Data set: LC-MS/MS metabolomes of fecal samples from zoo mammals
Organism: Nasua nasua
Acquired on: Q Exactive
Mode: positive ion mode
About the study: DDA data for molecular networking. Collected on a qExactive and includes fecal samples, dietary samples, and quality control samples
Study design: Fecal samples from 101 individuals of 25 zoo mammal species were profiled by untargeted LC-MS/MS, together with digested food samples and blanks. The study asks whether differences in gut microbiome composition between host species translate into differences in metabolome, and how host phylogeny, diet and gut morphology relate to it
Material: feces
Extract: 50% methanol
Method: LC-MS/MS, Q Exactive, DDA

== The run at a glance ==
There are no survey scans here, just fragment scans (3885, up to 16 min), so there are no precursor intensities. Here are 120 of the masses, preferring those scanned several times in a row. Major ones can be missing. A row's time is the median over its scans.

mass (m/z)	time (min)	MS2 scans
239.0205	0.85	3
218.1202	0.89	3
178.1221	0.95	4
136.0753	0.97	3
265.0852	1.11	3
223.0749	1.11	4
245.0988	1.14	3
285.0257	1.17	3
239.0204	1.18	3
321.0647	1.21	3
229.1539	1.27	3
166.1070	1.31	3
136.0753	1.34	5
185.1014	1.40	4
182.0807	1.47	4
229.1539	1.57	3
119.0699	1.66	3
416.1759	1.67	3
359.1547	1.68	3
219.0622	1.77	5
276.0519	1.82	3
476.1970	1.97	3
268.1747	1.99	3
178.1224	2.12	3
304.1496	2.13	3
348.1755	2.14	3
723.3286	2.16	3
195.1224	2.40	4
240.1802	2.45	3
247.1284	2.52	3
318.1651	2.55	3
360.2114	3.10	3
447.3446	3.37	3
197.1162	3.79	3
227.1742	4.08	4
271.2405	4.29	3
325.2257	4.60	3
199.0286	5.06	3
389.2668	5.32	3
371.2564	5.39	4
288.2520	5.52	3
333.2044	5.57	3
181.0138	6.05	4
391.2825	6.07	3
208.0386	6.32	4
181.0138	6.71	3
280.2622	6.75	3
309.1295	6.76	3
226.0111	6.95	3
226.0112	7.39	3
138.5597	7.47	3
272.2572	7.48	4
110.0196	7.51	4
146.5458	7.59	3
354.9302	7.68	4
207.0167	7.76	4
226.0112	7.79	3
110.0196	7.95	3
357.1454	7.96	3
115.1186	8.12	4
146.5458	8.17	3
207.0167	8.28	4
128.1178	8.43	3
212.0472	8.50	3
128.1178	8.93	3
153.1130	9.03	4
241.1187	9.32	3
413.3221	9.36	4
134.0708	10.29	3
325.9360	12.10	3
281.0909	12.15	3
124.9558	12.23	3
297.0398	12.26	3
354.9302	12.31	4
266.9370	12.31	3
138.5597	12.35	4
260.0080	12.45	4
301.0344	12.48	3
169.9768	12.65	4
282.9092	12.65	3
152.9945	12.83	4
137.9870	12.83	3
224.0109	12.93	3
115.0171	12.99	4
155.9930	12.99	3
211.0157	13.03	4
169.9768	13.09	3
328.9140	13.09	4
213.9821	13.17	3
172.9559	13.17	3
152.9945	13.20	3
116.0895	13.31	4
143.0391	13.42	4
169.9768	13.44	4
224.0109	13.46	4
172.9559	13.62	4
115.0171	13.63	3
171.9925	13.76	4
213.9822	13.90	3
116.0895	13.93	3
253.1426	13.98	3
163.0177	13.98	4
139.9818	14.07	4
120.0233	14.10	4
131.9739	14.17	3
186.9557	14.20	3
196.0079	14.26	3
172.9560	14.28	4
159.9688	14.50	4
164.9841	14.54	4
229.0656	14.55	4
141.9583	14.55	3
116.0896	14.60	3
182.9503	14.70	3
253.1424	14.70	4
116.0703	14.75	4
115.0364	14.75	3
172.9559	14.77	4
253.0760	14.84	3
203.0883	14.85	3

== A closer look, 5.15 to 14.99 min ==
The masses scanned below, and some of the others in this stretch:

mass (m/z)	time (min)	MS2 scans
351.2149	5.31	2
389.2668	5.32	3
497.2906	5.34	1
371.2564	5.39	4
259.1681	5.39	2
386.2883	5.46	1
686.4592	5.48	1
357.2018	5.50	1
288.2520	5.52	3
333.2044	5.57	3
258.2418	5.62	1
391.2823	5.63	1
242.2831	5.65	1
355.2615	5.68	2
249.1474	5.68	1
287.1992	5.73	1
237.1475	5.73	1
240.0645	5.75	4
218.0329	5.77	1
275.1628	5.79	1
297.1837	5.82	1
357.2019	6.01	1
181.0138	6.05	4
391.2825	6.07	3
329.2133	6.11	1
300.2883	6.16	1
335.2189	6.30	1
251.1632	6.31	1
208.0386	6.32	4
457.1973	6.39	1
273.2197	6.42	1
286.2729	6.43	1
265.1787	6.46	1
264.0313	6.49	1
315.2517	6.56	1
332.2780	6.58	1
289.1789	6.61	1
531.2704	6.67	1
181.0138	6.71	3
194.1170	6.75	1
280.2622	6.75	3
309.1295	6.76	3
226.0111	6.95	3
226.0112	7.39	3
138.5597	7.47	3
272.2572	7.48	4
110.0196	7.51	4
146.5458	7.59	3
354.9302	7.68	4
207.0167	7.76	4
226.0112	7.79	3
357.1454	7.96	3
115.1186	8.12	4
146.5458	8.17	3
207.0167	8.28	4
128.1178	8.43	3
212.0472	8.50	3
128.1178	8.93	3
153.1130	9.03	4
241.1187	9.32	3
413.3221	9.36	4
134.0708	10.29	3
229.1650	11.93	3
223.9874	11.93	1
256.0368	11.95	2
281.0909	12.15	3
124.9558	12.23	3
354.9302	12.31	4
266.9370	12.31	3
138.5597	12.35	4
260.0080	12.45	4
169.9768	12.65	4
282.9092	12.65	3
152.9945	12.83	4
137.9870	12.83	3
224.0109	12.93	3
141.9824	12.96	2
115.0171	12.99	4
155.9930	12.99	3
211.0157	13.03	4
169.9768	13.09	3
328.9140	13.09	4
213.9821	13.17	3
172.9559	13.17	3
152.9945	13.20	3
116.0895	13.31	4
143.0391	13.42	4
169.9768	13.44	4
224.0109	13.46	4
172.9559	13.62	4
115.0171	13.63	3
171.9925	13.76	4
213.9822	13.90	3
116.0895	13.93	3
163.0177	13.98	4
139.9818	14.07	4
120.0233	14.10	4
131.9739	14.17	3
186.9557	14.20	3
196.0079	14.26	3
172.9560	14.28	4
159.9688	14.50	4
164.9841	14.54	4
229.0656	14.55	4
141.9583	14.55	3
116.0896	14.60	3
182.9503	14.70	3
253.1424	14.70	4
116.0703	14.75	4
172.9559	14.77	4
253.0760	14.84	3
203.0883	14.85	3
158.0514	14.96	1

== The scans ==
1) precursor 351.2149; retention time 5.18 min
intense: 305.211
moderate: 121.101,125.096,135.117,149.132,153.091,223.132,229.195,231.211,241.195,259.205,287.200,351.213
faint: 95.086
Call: C20H31O5+; most likely C20H30O5 as [M+H]+. No structure assigned.
Peak formulas, by exact mass: m/z 95.086 C7H11+; m/z 121.101 C9H13+; m/z 125.096 C8H13O+; m/z 135.117 C10H15+; m/z 149.132 C11H17+; m/z 153.091 C9H13O2+; m/z 223.132 C13H19O3+; m/z 229.195 C17H25+; m/z 231.211 C17H27+; m/z 241.195 C18H25+; m/z 259.205 C18H27O+; m/z 287.200 C19H27O2+; m/z 305.211 C19H29O3+; m/z 351.213 C20H31O5+ (precursor)

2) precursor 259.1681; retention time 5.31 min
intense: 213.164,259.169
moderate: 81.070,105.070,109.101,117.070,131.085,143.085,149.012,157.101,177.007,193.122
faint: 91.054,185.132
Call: Ion formula C17H23O2+; adduct and structure open.
Peak formulas, by exact mass: m/z 81.070 C6H9+; m/z 91.054 C7H7+; m/z 105.070 C8H9+; m/z 109.101 C8H13+; m/z 117.070 C9H9+; m/z 131.085 C10H11+; m/z 143.085 C11H11+; m/z 157.101 C12H13+; m/z 185.132 C14H17+; m/z 193.122 C12H17O2+; m/z 213.164 C16H21+; m/z 259.169 C17H23O2+ (precursor)

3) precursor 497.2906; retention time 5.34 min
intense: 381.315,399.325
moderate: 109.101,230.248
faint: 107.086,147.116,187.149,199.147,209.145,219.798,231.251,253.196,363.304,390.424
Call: C27H45O6S+; most likely C27H44O6S as [M+H]+. No structure assigned.

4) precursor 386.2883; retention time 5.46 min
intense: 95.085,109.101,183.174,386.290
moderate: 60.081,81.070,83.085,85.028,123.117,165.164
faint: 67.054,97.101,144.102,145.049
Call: C21H40NO5+; most likely C21H39NO5 as [M+H]+. No structure assigned.
Peak formulas, by exact mass: m/z 60.081 C3H10N+; m/z 67.054 C5H7+; m/z 81.070 C6H9+; m/z 83.085 C6H11+; m/z 85.028 C4H5O2+; m/z 95.085 C7H11+; m/z 97.101 C7H13+; m/z 109.101 C8H13+; m/z 123.117 C9H15+; m/z 144.102 C7H14NO2+; m/z 145.049 C6H9O4+; m/z 165.164 C12H21+; m/z 183.174 C12H23O+; m/z 386.290 C21H40NO5+ (precursor)

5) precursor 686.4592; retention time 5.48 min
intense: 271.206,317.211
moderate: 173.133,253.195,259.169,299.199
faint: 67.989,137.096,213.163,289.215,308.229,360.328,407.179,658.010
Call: Best ion formula, uncertain: C40H64NO8+.
Peak formulas, by exact mass: m/z 173.133 C13H17+; m/z 213.163 C16H21+; m/z 253.195 C19H25+; m/z 259.169 C17H23O2+; m/z 271.206 C19H27O+; m/z 289.215 C19H29O2+; m/z 299.199 C20H27O2+; m/z 317.211 C20H29O3+

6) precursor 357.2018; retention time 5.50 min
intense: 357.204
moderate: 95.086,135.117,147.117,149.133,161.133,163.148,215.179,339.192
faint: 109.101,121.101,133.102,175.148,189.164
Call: C20H30NaO4+; most likely C20H30O4 as [M+Na]+. No structure assigned.
Peak formulas, by exact mass: m/z 95.086 C7H11+; m/z 109.101 C8H13+; m/z 121.101 C9H13+; m/z 133.102 C10H13+; m/z 135.117 C10H15+; m/z 147.117 C11H15+; m/z 149.133 C11H17+; m/z 161.133 C12H17+; m/z 163.148 C12H19+; m/z 175.148 C13H19+; m/z 189.164 C14H21+; m/z 215.179 C16H23+; m/z 339.192 C20H28NaO3+; m/z 357.204 C20H30NaO4+ (precursor)

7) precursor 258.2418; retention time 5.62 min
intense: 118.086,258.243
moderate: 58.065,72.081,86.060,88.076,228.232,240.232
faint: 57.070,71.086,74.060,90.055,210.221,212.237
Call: Ion formula C15H32NO2+; adduct and structure open.
Peak formulas, by exact mass: m/z 57.070 C4H9+; m/z 58.065 C3H8N+; m/z 71.086 C5H11+; m/z 72.081 C4H10N+; m/z 74.060 C3H8NO+; m/z 86.060 C4H8NO+; m/z 88.076 C4H10NO+; m/z 90.055 C3H8NO2+; m/z 118.086 C5H12NO2+; m/z 210.221 C14H28N+; m/z 212.237 C14H30N+; m/z 228.232 C14H30NO+; m/z 240.232 C15H30NO+; m/z 258.243 C15H32NO2+ (precursor)

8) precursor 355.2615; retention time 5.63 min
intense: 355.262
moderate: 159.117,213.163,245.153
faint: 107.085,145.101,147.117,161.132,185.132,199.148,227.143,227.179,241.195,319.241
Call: Ion formula C24H35O2+; adduct and structure open. Class: Steroids and steroid derivatives.
Peak formulas, by exact mass: m/z 107.085 C8H11+; m/z 145.101 C11H13+; m/z 147.117 C11H15+; m/z 159.117 C12H15+; m/z 161.132 C12H17+; m/z 185.132 C14H17+; m/z 199.148 C15H19+; m/z 213.163 C16H21+; m/z 227.143 C16H19O+; m/z 227.179 C17H23+; m/z 241.195 C18H25+; m/z 245.153 C16H21O2+; m/z 319.241 C24H31+; m/z 355.262 C24H35O2+ (precursor)

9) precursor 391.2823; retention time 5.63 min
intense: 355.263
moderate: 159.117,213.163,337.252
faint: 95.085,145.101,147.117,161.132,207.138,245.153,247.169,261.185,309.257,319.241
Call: cholic acid, C24H40O5, [M+H-H2O]+, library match (level 2). SMILES CC(CCC(=O)O)C1CCC2C3C(O)CC4CC(O)CCC4(C)C3CC(O)C12C The isomer 1,3,12-Trihydroxycholan-24-oic acid (CC(CCC(=O)O)C1CCC2C3CCC4CC(O)CC(O)C4(C)C3CC(O)C12C) fits about as well. Compound class: Lipids and lipid-like molecules / Steroids and steroid derivatives.
Peak formulas, by exact mass: m/z 95.085 C7H11+; m/z 145.101 C11H13+; m/z 147.117 C11H15+; m/z 159.117 C12H15+; m/z 161.132 C12H17+; m/z 207.138 C13H19O2+; m/z 213.163 C16H21+; m/z 245.153 C16H21O2+; m/z 247.169 C16H23O2+; m/z 309.257 C23H33+; m/z 319.241 C24H31+; m/z 337.252 C24H33O+; m/z 355.263 C24H35O2+

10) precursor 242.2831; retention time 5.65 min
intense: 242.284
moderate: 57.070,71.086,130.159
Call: Ion formula C16H36N+; adduct and structure open. Class: Organonitrogen compounds.
Peak formulas, by exact mass: m/z 57.070 C4H9+; m/z 71.086 C5H11+; m/z 130.159 C8H20N+; m/z 242.284 C16H36N+ (precursor)

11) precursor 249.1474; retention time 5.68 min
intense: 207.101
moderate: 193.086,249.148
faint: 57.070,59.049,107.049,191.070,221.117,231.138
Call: Ion formula C15H21O3+; adduct and structure open.
Peak formulas, by exact mass: m/z 57.070 C4H9+; m/z 193.086 C11H13O3+; m/z 207.101 C12H15O3+; m/z 221.117 C13H17O3+; m/z 249.148 C15H21O3+ (precursor)

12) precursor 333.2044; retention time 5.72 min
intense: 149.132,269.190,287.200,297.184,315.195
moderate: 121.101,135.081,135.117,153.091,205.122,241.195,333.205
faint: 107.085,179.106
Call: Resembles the [M+H]+ spectrum of Steviol (C=C1CC23CCC4C(C)(C(=O)O)CCCC4(C)C2CCC1(O)C3, m/z 319.2268); the precursor differs by +O -H2. Formula C20H28O4, [M+H]+. Probably CH2 oxidized to a carbonyl; the site is not known. The link is tentative.
Peak formulas, by exact mass: m/z 107.085 C8H11+; m/z 121.101 C9H13+; m/z 135.081 C9H11O+; m/z 135.117 C10H15+; m/z 149.132 C11H17+; m/z 153.091 C9H13O2+; m/z 179.106 C11H15O2+; m/z 205.122 C13H17O2+; m/z 241.195 C18H25+; m/z 269.190 C19H25O+; m/z 287.200 C19H27O2+; m/z 297.184 C20H25O2+; m/z 315.195 C20H27O3+; m/z 333.205 C20H29O4+ (precursor)

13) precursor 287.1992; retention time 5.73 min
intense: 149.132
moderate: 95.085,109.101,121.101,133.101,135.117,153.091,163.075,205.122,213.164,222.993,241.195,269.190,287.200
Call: Ion formula C19H27O2+; adduct and structure open.
Peak formulas, by exact mass: m/z 95.085 C7H11+; m/z 109.101 C8H13+; m/z 121.101 C9H13+; m/z 133.101 C10H13+; m/z 135.117 C10H15+; m/z 149.132 C11H17+; m/z 153.091 C9H13O2+; m/z 163.075 C10H11O2+; m/z 205.122 C13H17O2+; m/z 213.164 C16H21+; m/z 241.195 C18H25+; m/z 269.190 C19H25O+; m/z 287.200 C19H27O2+ (precursor)

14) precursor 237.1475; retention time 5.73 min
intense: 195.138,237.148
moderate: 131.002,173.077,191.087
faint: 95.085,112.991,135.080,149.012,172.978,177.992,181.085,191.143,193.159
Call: Ion formula C14H21O3+; adduct and structure open.
Peak formulas, by exact mass: m/z 95.085 C7H11+; m/z 135.080 C9H11O+; m/z 181.085 C10H13O3+; m/z 191.143 C13H19O+; m/z 193.159 C13H21O+; m/z 195.138 C12H19O2+; m/z 237.148 C14H21O3+ (precursor)

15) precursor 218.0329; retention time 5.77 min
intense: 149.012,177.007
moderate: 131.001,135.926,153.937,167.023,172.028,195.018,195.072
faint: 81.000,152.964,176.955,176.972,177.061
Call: Likely metal adduct ion. This scan alone may not settle the call.

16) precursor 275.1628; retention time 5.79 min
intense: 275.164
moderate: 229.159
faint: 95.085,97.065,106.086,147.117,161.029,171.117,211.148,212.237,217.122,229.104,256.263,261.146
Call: C17H23O3+; most likely C17H22O3 as [M+H]+. No structure assigned.
Peak formulas, by exact mass: m/z 95.085 C7H11+; m/z 97.065 C6H9O+; m/z 147.117 C11H15+; m/z 171.117 C13H15+; m/z 211.148 C16H19+; m/z 217.122 C14H17O2+; m/z 229.159 C16H21O+; m/z 275.164 C17H23O3+ (precursor)
Chance of each structure for C17H22O3 [M+H]+: CC12CCCC3(OC1=O)C2CC=C1CC(=O)CCC13C, p=0.23; CC12CCC(=O)C=C1CCC1C2=CCCC1(C)C(=O)O, p=0.10; not listed, p=0.67

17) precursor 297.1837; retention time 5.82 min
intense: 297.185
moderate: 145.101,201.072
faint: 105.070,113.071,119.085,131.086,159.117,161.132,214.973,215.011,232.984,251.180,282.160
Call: Best ion formula, uncertain: C20H25O2+.
Peak formulas, by exact mass: m/z 105.070 C8H9+; m/z 119.085 C9H11+; m/z 131.086 C10H11+; m/z 145.101 C11H13+; m/z 159.117 C12H15+; m/z 161.132 C12H17+; m/z 251.180 C19H23+; m/z 282.160 C19H22O2+•; m/z 297.185 C20H25O2+ (precursor)

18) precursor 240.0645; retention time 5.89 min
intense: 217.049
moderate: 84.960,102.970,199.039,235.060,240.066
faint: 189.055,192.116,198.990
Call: Likely calcium adduct ion: CaC8H14N3O3+.

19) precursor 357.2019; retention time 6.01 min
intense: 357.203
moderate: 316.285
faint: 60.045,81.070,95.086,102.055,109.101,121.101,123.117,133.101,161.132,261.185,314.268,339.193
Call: Best ion formula, uncertain: C20H30NaO4+.

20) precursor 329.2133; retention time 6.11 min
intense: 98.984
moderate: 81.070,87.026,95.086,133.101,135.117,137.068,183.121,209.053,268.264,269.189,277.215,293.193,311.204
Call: Best ion formula, uncertain: C18H33O3S+. This scan alone may not settle the call.
Peak formulas, by exact mass: m/z 81.070 C6H9+; m/z 87.026 C4H7S+; m/z 95.086 C7H11+; m/z 133.101 C10H13+; m/z 135.117 C10H15+; m/z 183.121 C11H19S+; m/z 277.215 C18H29O2+; m/z 293.193 C18H29OS+; m/z 311.204 C18H31O2S+

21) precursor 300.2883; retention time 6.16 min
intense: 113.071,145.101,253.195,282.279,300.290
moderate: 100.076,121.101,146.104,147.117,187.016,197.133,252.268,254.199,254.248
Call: Ion formula C18H38NO2+; adduct and structure open.

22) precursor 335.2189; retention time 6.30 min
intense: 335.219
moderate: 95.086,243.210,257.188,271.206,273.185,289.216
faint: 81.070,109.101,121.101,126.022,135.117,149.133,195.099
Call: Tentative formulas, best first: C20H31O4+, score 0.56. The first would be C20H30O4 as [M+H]+. Under C20H31O4+: assigned product ions: 289.216 C19H29O2+, 273.185 C18H25O2+, 271.206 C19H27O+, 243.210 C18H27+, 149.133 C11H17+, 135.117 C10H15+, 121.101 C9H13+, 109.101 C8H13+, 95.086 C7H11+, 81.070 C6H9+.

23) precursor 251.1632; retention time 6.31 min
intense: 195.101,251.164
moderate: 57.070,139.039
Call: [M+H]+ of C15H22O3; best candidate, uncertain: 3,5-Di-Tert-Butyl-4-Hydroxybenzoic Acid, CC(C)(C)c1cc(C(=O)O)cc(C(C)(C)C)c1O. Class: Benzene and substituted derivatives.
Peak formulas, by exact mass: m/z 57.070 C4H9+; m/z 139.039 C7H7O3+; m/z 195.101 C11H15O3+; m/z 251.164 C15H23O3+ (precursor)
Chance of each structure for C15H22O3 [M+H]+: 3,5-Di-Tert-Butyl-4-Hydroxybenzoic Acid, CC(C)(C)c1cc(C(=O)O)cc(C(C)(C)C)c1O, p=0.55; not listed, p=0.45

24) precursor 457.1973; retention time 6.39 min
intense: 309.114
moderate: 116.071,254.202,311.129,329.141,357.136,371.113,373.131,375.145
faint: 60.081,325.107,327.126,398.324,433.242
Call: Fragments with one fitting formula: 116.071 C5H10NO2+, 60.081 C3H10N+.

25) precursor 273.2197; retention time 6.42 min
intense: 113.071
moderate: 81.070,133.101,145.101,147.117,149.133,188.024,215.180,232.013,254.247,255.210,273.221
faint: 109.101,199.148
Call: Ion formula C19H29O+; adduct and structure open.

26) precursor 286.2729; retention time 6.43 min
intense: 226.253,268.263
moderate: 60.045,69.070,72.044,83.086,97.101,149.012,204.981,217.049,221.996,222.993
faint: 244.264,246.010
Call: C17H36NO2+; most likely C17H35NO2 as [M+H]+. No structure assigned.
Peak formulas, by exact mass: m/z 60.045 C2H6NO+; m/z 69.070 C5H9+; m/z 72.044 C3H6NO+; m/z 83.086 C6H11+; m/z 97.101 C7H13+; m/z 226.253 C15H32N+; m/z 244.264 C15H34NO+; m/z 268.263 C17H34NO+

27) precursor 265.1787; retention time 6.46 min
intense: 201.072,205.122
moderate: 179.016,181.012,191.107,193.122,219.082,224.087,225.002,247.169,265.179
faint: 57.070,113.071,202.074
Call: Best ion formula, uncertain: C16H25O3+. Some main peaks are unassigned, so the spectrum may be mixed.

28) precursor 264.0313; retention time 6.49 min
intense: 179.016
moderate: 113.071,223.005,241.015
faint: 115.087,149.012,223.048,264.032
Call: Tentative formulas, best first: C12H10NO4S+, score 0.47.

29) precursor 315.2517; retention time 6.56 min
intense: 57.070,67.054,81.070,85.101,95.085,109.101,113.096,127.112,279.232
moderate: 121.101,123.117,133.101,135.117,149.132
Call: Tentatively the lipid FA 18:1;O2 (C18H34O4, [M+H]+).
Peak formulas, by exact mass: m/z 57.070 C4H9+; m/z 67.054 C5H7+; m/z 81.070 C6H9+; m/z 85.101 C6H13+; m/z 95.085 C7H11+; m/z 109.101 C8H13+; m/z 113.096 C7H13O+; m/z 121.101 C9H13+; m/z 123.117 C9H15+; m/z 127.112 C8H15O+; m/z 133.101 C10H13+; m/z 135.117 C10H15+; m/z 149.132 C11H17+; m/z 279.232 C18H31O2+

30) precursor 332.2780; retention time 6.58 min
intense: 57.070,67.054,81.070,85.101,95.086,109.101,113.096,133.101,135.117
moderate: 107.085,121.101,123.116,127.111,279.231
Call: Appears at about the same time as scan 29, and together they fit one molecule, C18H34O4, as [M+H]+ there and [M+NH4]+ here. That would make the ion C18H38NO4+.
Peak formulas, by exact mass: m/z 57.070 C4H9+; m/z 67.054 C5H7+; m/z 81.070 C6H9+; m/z 85.101 C6H13+; m/z 95.086 C7H11+; m/z 107.085 C8H11+; m/z 109.101 C8H13+; m/z 113.096 C7H13O+; m/z 121.101 C9H13+; m/z 123.116 C9H15+; m/z 127.111 C8H15O+; m/z 133.101 C10H13+; m/z 135.117 C10H15+; m/z 279.231 C18H31O2+

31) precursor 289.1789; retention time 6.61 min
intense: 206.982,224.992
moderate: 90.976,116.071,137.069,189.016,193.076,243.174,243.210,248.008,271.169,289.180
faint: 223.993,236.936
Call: Best ion formula, uncertain: C18H25O3+. This spectrum alone may not be enough to confirm it. Some main peaks are unassigned, so the spectrum may be mixed.

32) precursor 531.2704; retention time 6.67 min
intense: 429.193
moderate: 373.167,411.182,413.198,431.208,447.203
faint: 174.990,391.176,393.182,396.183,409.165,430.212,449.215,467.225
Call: Tentative formulas, best first: C25H43N2O8S+, score 0.14.

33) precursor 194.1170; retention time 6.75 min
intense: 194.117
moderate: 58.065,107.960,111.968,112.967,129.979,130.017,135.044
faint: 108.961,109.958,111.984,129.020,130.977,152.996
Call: Best ion formula, uncertain: C11H16NO2+.

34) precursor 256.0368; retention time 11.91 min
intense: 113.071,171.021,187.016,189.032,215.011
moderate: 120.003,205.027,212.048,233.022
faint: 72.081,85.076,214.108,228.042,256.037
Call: Losses from the precursor: CO2 to 212.048. Fragments with one fitting formula: 113.071 C5H9N2O+.

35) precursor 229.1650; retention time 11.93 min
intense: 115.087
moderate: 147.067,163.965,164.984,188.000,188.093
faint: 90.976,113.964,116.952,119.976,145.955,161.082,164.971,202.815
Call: Ion formula C10H21N4O2+; adduct and structure open. This scan alone may not settle the call. Some main peaks are unassigned, so the spectrum may be mixed.

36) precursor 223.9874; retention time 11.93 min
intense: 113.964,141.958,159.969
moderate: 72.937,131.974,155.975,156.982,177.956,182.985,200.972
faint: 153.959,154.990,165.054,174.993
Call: Likely inorganic or metal-containing ion.

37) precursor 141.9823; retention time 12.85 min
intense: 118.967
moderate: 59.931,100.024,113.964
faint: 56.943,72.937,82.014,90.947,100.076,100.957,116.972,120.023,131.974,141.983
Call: Likely inorganic or metal-containing ion.

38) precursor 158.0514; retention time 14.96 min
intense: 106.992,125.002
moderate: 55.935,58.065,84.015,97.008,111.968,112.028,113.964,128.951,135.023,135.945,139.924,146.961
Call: No annotation.

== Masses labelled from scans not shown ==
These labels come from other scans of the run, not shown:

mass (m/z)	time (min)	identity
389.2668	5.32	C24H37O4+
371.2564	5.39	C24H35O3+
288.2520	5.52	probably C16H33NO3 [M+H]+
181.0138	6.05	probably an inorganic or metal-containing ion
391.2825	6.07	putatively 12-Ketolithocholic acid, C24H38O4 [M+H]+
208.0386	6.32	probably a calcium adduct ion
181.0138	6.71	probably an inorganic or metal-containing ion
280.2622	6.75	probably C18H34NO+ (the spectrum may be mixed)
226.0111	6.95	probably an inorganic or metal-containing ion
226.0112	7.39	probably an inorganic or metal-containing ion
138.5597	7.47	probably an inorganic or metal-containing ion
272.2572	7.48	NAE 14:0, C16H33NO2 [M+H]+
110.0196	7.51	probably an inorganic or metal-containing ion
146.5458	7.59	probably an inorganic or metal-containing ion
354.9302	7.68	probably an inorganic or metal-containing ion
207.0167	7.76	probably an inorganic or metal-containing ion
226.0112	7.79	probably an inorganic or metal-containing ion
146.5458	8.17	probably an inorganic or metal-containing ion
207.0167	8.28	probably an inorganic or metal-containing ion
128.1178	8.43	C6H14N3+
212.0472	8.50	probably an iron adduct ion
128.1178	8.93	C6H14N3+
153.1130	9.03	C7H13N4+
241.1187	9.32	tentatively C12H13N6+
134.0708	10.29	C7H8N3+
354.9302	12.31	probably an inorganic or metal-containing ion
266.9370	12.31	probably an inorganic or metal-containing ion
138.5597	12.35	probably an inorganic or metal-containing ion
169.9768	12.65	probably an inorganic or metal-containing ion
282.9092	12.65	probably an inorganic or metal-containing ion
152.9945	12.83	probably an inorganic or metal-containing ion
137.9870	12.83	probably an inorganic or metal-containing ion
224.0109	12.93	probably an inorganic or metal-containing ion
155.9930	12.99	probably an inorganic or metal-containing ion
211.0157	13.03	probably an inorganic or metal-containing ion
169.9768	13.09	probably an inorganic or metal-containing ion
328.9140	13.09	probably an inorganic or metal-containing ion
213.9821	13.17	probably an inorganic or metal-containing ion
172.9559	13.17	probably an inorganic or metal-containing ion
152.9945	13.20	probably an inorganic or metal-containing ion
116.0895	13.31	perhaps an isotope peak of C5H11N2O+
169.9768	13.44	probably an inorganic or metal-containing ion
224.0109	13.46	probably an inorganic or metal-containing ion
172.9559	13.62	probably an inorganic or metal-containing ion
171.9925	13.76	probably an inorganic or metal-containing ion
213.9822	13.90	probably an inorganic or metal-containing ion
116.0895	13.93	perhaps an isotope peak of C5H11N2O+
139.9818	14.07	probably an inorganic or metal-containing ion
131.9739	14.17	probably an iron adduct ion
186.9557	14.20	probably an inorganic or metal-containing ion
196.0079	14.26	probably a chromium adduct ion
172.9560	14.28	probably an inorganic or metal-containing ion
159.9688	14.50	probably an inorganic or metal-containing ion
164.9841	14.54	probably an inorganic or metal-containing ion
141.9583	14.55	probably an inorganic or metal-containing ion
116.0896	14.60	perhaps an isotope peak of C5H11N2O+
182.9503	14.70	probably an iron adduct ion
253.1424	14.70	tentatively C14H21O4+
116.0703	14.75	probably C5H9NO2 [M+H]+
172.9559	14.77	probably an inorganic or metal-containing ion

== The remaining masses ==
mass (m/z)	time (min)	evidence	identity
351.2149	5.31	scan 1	probably C20H30O5 [M+H]+
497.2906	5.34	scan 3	probably C27H44O6S [M+H]+
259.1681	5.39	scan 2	C17H23O2+
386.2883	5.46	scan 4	probably C21H39NO5 [M+H]+
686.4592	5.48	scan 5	tentatively C40H64NO8+
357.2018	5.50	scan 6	probably C20H30O4 [M+Na]+
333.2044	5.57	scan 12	probably C20H28O4 [M+H]+
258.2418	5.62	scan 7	C15H32NO2+
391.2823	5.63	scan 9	putatively cholic acid or an isomer, C24H40O5 [M+H-H2O]+
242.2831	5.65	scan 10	C16H36N+
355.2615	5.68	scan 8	C24H35O2+
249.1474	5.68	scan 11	C15H21O3+
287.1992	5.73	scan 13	C19H27O2+
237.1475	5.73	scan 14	C14H21O3+
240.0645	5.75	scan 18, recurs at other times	probably a calcium adduct ion (perhaps background, or a peak's tail)
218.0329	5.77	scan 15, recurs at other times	probably a metal adduct ion (perhaps background, or a peak's tail)
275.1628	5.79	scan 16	probably C17H22O3 [M+H]+
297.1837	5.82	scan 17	tentatively C20H25O2+
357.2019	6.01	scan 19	tentatively C20H30NaO4+
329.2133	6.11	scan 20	tentatively C18H33O3S+
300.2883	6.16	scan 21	probably C18H38NO2+
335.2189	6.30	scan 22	not assigned
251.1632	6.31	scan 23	tentatively 3,5-Di-Tert-Butyl-4-Hydroxybenzoic Acid, C15H22O3 [M+H]+, usually a lab contaminant
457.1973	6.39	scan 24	not assigned
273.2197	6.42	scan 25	probably C19H29O+
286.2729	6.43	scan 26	probably C17H35NO2 [M+H]+
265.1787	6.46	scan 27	tentatively C16H25O3+ (the spectrum may be mixed)
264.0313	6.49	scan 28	not assigned
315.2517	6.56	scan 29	tentatively FA 18:1;O2, C18H34O4 [M+H]+
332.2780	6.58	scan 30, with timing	probably [M+NH4]+ of the molecule that gives 315.2517 (tentatively FA 18:1;O2)
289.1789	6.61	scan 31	tentatively C18H25O3+ (the spectrum may be mixed)
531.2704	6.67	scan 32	not assigned
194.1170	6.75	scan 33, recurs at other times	tentatively C11H16NO2+ (perhaps background, or a peak's tail)
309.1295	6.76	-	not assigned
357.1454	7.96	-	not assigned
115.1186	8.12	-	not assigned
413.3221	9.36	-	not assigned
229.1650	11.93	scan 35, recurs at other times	probably C10H21N4O2+ (the spectrum may be mixed) (perhaps background, or a peak's tail)
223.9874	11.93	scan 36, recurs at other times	probably an inorganic or metal-containing ion (perhaps background, or a peak's tail)
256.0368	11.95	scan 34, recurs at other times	not assigned (perhaps background, or a peak's tail)
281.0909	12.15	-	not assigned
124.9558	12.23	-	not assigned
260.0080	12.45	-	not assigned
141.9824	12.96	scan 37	probably an inorganic or metal-containing ion
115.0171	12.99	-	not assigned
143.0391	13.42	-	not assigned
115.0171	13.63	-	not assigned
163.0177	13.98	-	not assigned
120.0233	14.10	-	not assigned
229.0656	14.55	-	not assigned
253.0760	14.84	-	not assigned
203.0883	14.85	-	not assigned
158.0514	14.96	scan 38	not assigned

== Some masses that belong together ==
- At 6.56 min, 2 masses probably come from one molecule, tentatively FA 18:1;O2 (C18H34O4): 315.2517 [M+H]+ and 332.2780 [M+NH4]+.